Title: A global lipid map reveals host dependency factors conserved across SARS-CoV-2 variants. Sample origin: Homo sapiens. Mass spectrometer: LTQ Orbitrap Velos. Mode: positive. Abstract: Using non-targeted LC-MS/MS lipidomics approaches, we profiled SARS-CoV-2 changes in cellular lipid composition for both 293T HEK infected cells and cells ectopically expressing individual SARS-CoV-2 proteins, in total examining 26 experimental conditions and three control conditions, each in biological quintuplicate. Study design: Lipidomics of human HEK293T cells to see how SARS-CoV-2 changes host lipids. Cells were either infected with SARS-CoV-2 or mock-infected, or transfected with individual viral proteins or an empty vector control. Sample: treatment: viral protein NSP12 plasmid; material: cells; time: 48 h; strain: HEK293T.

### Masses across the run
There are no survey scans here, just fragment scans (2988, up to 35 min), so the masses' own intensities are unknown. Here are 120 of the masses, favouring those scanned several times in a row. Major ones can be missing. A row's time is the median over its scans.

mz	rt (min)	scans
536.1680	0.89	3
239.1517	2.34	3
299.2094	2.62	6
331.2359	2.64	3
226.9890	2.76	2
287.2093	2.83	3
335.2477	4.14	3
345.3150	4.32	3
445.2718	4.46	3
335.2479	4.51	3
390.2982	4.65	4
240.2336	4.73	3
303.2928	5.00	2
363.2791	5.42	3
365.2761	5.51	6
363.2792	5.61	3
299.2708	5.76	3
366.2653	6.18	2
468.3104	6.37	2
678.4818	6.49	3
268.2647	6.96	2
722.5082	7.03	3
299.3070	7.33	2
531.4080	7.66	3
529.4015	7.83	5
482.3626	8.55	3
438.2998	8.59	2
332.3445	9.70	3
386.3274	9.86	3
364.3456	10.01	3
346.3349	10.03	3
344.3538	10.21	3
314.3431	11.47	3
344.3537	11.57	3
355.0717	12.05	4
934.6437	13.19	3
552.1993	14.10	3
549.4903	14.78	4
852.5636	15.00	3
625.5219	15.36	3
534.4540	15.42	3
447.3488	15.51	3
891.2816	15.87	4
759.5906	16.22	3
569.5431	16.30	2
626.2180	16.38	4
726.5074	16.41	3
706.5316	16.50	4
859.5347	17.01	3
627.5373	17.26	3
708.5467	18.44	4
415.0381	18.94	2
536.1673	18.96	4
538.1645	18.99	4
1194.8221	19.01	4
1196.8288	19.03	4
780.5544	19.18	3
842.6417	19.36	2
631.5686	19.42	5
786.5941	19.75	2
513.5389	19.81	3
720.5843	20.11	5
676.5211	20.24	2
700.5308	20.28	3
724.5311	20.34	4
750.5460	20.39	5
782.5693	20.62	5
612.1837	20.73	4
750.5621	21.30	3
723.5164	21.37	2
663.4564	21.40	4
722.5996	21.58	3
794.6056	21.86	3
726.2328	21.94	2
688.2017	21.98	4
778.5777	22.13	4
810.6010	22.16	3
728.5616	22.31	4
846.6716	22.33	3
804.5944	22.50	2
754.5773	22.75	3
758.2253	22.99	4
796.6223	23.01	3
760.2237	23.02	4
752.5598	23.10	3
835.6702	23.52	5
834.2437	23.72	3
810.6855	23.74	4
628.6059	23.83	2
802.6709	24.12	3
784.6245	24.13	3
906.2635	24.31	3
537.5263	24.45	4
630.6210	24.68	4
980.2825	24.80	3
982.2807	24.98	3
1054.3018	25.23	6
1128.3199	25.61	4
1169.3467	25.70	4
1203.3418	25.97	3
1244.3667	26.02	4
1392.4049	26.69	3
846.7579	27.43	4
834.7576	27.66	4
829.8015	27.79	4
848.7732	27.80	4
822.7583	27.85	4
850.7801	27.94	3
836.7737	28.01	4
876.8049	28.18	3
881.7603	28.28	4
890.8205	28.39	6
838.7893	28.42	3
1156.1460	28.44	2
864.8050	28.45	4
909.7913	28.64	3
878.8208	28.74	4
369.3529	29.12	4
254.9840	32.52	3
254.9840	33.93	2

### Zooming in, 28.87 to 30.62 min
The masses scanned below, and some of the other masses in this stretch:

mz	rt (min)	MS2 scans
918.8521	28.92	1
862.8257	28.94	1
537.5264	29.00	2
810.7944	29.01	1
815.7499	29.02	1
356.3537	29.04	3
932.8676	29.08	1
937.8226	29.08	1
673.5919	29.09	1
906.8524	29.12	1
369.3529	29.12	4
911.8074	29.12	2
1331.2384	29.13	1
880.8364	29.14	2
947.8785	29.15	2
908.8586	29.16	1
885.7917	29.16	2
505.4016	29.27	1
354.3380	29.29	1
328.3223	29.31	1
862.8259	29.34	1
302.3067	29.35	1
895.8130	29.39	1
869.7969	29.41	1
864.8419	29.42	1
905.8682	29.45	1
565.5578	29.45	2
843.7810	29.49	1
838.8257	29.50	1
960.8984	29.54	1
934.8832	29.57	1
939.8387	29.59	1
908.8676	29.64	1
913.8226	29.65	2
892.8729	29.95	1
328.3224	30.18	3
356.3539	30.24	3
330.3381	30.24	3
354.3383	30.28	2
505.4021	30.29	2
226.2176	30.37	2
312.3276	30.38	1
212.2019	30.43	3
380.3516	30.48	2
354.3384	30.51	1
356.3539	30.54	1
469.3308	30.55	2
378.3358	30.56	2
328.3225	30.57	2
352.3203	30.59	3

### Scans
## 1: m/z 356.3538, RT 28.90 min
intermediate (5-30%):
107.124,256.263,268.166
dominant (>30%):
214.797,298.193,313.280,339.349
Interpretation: Tentative composition C22H46NO2+. Much of the strong signal is not assigned to this ion.

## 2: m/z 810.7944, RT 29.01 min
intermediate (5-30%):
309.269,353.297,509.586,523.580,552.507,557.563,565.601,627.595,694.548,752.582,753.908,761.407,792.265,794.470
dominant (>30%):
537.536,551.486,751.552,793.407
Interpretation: Tentative composition C51H104NO5+. This scan alone may not settle the call.

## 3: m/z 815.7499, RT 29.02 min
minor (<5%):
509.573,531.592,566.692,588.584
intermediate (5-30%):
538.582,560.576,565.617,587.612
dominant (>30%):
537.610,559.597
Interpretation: Tentative composition C51H100NaO5+. Another ion of the same compound would help confirm this.

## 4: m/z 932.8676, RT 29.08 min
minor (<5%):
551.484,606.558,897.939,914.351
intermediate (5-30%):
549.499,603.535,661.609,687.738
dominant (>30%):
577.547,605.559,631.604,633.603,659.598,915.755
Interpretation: Tentative composition C59H114NO6+. This scan alone may not settle the call.

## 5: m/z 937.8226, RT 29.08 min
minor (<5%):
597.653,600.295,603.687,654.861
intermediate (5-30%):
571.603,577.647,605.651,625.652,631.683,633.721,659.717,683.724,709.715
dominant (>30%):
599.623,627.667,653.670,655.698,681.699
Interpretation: The ion is C59H110NaO6+. This scan alone may not settle the call.

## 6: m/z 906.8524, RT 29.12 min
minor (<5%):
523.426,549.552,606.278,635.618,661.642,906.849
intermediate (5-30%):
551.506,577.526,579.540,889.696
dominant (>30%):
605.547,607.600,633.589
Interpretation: The ion is C57H112NO6+.

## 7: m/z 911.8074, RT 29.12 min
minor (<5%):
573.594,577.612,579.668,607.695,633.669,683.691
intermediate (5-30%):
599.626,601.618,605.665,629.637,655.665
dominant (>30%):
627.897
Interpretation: The ion is C57H108NaO6+. This scan alone may not settle the call.

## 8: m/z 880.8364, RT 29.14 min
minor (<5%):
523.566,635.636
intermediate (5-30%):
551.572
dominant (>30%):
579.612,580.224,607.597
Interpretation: Tentative composition C55H110NO6+.

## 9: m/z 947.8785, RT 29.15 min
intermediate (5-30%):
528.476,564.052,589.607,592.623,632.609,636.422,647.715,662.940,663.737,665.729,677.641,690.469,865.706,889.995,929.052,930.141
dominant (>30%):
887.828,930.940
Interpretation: Tentative composition C59H115N2O6+. Another ion of the same compound would help confirm this.

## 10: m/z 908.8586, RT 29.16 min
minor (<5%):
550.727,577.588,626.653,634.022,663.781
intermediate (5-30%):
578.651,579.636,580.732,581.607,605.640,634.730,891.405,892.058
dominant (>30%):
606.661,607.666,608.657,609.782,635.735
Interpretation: The ion is C57H112NO6+. What was isolated is the M+2 isotope of that ion.

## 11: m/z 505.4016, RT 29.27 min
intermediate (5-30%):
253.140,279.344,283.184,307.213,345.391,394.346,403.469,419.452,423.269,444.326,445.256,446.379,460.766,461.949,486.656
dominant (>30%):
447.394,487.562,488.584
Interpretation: Tentative composition C30H53N2O4+. This scan alone may not settle the call. Much of the strong signal is not assigned to this ion.

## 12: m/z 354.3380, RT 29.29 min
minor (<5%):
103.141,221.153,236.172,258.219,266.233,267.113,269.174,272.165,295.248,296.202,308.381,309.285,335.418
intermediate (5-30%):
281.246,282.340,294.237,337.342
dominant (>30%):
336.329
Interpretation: Likely formula C22H43NO2 ([M+H]+, ion C22H44NO2+). (p = 0.79).
Fragment ions:
- m/z 336.329 C22H42NO+ (loss of H2O)

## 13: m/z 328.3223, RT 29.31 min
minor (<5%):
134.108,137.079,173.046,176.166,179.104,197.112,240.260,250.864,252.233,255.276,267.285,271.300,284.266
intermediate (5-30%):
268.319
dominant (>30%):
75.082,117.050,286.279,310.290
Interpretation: Tentative composition C20H42NO2+. Much of the strong signal is not assigned to this ion.

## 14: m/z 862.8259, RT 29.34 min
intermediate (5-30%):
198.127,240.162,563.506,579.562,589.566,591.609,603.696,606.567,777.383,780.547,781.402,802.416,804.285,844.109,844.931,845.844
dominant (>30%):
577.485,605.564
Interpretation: Tentative composition C55H108NO5+. This scan alone may not settle the call. Much of the strong signal is not assigned to this ion.

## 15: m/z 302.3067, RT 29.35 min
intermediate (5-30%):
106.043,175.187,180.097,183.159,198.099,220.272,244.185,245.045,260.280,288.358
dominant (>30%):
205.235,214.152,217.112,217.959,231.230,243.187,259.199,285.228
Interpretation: The ion is C18H40NO2+. Much of the strong signal is not assigned to this ion.

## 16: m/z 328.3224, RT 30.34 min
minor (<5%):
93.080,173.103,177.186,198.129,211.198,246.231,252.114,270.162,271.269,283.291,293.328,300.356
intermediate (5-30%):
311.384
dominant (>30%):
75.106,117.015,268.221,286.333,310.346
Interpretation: The ion is C20H42NO2+. Much of the strong signal is not assigned to this ion.

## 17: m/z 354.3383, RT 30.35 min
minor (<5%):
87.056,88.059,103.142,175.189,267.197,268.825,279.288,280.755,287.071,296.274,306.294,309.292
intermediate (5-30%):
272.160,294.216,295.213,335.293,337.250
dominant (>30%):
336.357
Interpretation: Tentative composition C22H44NO2+. This scan alone may not settle the call. Much of the strong signal is not assigned to this ion.

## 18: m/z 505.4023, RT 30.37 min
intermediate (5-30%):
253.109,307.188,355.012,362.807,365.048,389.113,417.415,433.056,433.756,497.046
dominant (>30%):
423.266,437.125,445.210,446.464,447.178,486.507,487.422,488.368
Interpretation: Tentative composition C30H53N2O4+. This scan alone may not settle the call. Much of the strong signal is not assigned to this ion.

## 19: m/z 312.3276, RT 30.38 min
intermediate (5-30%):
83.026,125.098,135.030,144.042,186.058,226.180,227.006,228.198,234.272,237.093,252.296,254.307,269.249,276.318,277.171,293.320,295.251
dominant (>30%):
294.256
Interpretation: The ion is C20H42NO+. This scan alone may not settle the call. Much of the strong signal is not assigned to this ion.

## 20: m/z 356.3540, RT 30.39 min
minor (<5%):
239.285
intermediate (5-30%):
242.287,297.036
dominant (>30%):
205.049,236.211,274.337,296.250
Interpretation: Tentative composition C22H46NO2+. Much of the strong signal is not assigned to this ion.

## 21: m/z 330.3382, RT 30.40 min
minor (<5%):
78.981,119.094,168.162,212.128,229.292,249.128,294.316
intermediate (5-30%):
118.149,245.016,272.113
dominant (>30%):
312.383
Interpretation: Tentative composition C20H44NO2+. Much of the strong signal is not assigned to this ion.

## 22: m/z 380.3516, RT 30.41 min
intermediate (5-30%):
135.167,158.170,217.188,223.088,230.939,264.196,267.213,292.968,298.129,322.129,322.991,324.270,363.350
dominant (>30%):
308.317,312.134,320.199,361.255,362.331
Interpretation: Tentative composition C22H47NNaO2+. Another ion of the same compound would help confirm this. Much of the strong signal is not assigned to this ion.

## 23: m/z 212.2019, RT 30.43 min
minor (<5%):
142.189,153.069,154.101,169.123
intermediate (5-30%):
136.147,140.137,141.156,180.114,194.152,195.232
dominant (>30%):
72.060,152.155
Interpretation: Tentative composition C13H26NO+. Much of the strong signal is not assigned to this ion.

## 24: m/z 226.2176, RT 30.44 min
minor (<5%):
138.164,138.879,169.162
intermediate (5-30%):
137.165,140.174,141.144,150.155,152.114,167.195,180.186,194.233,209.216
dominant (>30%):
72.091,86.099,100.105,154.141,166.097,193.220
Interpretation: Tentative composition C14H28NO+. This scan alone may not settle the call. Much of the strong signal is not assigned to this ion.

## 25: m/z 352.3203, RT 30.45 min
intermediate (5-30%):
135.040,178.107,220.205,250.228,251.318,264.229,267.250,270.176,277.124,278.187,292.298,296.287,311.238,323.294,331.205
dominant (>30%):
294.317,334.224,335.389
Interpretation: Tentative composition C20H43NNaO2+. Another ion of the same compound would help confirm this. Much of the strong signal is not assigned to this ion.

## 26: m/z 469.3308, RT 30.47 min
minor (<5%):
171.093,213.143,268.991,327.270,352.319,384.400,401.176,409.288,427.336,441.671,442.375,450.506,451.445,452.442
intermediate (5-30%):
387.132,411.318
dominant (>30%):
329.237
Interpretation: Tentative composition C28H46NaO4+. This scan alone may not settle the call. Much of the strong signal is not assigned to this ion.

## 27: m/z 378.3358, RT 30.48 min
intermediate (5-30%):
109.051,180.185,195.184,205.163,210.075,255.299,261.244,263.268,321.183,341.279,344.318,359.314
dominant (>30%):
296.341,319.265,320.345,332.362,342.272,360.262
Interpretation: The ion is C22H45NNaO2+. Another ion of the same compound would help confirm this. Much of the strong signal is not assigned to this ion.

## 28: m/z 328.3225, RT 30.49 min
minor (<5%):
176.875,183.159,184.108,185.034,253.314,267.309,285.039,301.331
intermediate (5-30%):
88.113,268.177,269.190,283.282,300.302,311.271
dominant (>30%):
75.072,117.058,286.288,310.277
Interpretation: Tentative composition C20H42NO2+. Much of the strong signal is not assigned to this ion.

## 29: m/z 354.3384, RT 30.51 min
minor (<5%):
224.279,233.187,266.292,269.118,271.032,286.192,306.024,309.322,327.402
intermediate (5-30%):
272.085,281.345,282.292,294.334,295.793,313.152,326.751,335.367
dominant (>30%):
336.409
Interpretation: Tentative composition C22H44NO2+. Much of the strong signal is not assigned to this ion.

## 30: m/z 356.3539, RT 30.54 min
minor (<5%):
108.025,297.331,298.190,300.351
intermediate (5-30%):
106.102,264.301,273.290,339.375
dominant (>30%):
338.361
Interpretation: The ion is C22H46NO2+. Much of the strong signal is not assigned to this ion.

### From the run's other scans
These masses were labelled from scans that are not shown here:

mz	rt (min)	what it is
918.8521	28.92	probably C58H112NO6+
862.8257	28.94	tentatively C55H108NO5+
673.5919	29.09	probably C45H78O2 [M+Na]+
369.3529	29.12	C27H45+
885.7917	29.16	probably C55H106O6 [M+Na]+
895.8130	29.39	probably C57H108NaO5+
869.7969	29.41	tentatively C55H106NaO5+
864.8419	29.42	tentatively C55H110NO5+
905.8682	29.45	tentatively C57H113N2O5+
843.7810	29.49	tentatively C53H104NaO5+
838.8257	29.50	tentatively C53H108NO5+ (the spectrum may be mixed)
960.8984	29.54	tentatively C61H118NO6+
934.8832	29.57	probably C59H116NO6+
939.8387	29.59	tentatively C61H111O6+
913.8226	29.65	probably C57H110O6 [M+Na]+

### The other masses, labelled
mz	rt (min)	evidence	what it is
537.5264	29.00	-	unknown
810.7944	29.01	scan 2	tentatively C51H104NO5+
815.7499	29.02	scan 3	tentatively C51H100NaO5+
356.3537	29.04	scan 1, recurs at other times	tentatively C22H46NO2+ (the spectrum may be mixed) (perhaps background, or a peak's tail)
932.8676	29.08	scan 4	tentatively C59H114NO6+
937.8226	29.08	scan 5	probably C59H110NaO6+
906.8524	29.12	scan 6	probably C57H112NO6+
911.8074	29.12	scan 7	probably C57H108NaO6+
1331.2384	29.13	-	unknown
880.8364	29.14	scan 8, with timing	probably [M+NH4]+ of the molecule that gives 885.7917 (C55H106O6)
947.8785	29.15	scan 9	tentatively C59H115N2O6+
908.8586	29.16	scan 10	perhaps an isotope peak of C57H112NO6+
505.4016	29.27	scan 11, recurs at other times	tentatively C30H53N2O4+ (the spectrum may be mixed) (perhaps background, or a peak's tail)
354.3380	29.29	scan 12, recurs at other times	probably C22H43NO2 [M+H]+ (perhaps background, or a peak's tail)
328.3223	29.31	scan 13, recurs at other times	tentatively C20H42NO2+ (the spectrum may be mixed) (perhaps background, or a peak's tail)
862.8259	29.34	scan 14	tentatively C55H108NO5+ (the spectrum may be mixed)
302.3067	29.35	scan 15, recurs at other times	probably C18H40NO2+ (the spectrum may be mixed) (perhaps background, or a peak's tail)
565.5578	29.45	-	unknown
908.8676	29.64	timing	probably [M+NH4]+ of the molecule that gives 913.8226 (C57H110O6)
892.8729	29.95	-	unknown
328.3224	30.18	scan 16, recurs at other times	probably C20H42NO2+ (the spectrum may be mixed) (perhaps background, or a peak's tail)
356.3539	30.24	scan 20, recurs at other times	tentatively C22H46NO2+ (the spectrum may be mixed) (perhaps background, or a peak's tail)
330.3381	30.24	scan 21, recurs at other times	tentatively C20H44NO2+ (the spectrum may be mixed) (perhaps background, or a peak's tail)
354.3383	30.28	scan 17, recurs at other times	tentatively C22H44NO2+ (the spectrum may be mixed) (perhaps background, or a peak's tail)
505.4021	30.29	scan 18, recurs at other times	tentatively C30H53N2O4+ (the spectrum may be mixed) (perhaps background, or a peak's tail)
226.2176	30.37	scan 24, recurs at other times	tentatively C14H28NO+ (the spectrum may be mixed) (perhaps background, or a peak's tail)
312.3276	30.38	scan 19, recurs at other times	probably C20H42NO+ (the spectrum may be mixed) (perhaps background, or a peak's tail)
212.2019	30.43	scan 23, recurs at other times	tentatively C13H26NO+ (the spectrum may be mixed) (perhaps background, or a peak's tail)
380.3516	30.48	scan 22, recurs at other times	tentatively C22H47NNaO2+ (the spectrum may be mixed) (perhaps background, or a peak's tail)
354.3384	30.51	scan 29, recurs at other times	tentatively C22H44NO2+ (the spectrum may be mixed) (perhaps background, or a peak's tail)
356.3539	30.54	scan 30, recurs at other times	probably C22H46NO2+ (the spectrum may be mixed) (perhaps background, or a peak's tail)
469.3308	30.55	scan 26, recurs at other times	tentatively C28H46NaO4+ (the spectrum may be mixed) (perhaps background, or a peak's tail)
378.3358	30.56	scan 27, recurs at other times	probably C22H45NNaO2+ (the spectrum may be mixed) (perhaps background, or a peak's tail)
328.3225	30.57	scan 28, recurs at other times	tentatively C20H42NO2+ (the spectrum may be mixed) (perhaps background, or a peak's tail)
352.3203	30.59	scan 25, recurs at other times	tentatively C20H43NNaO2+ (the spectrum may be mixed) (perhaps background, or a peak's tail)

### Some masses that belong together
- At 29.16 min, 2 masses probably come from one molecule, C55H106O6: 885.7917 [M+Na]+ and 880.8364 [M+NH4]+.
- At 29.65 min, 2 masses probably come from one molecule, C57H110O6: 913.8226 [M+Na]+ and 908.8676 [M+NH4]+.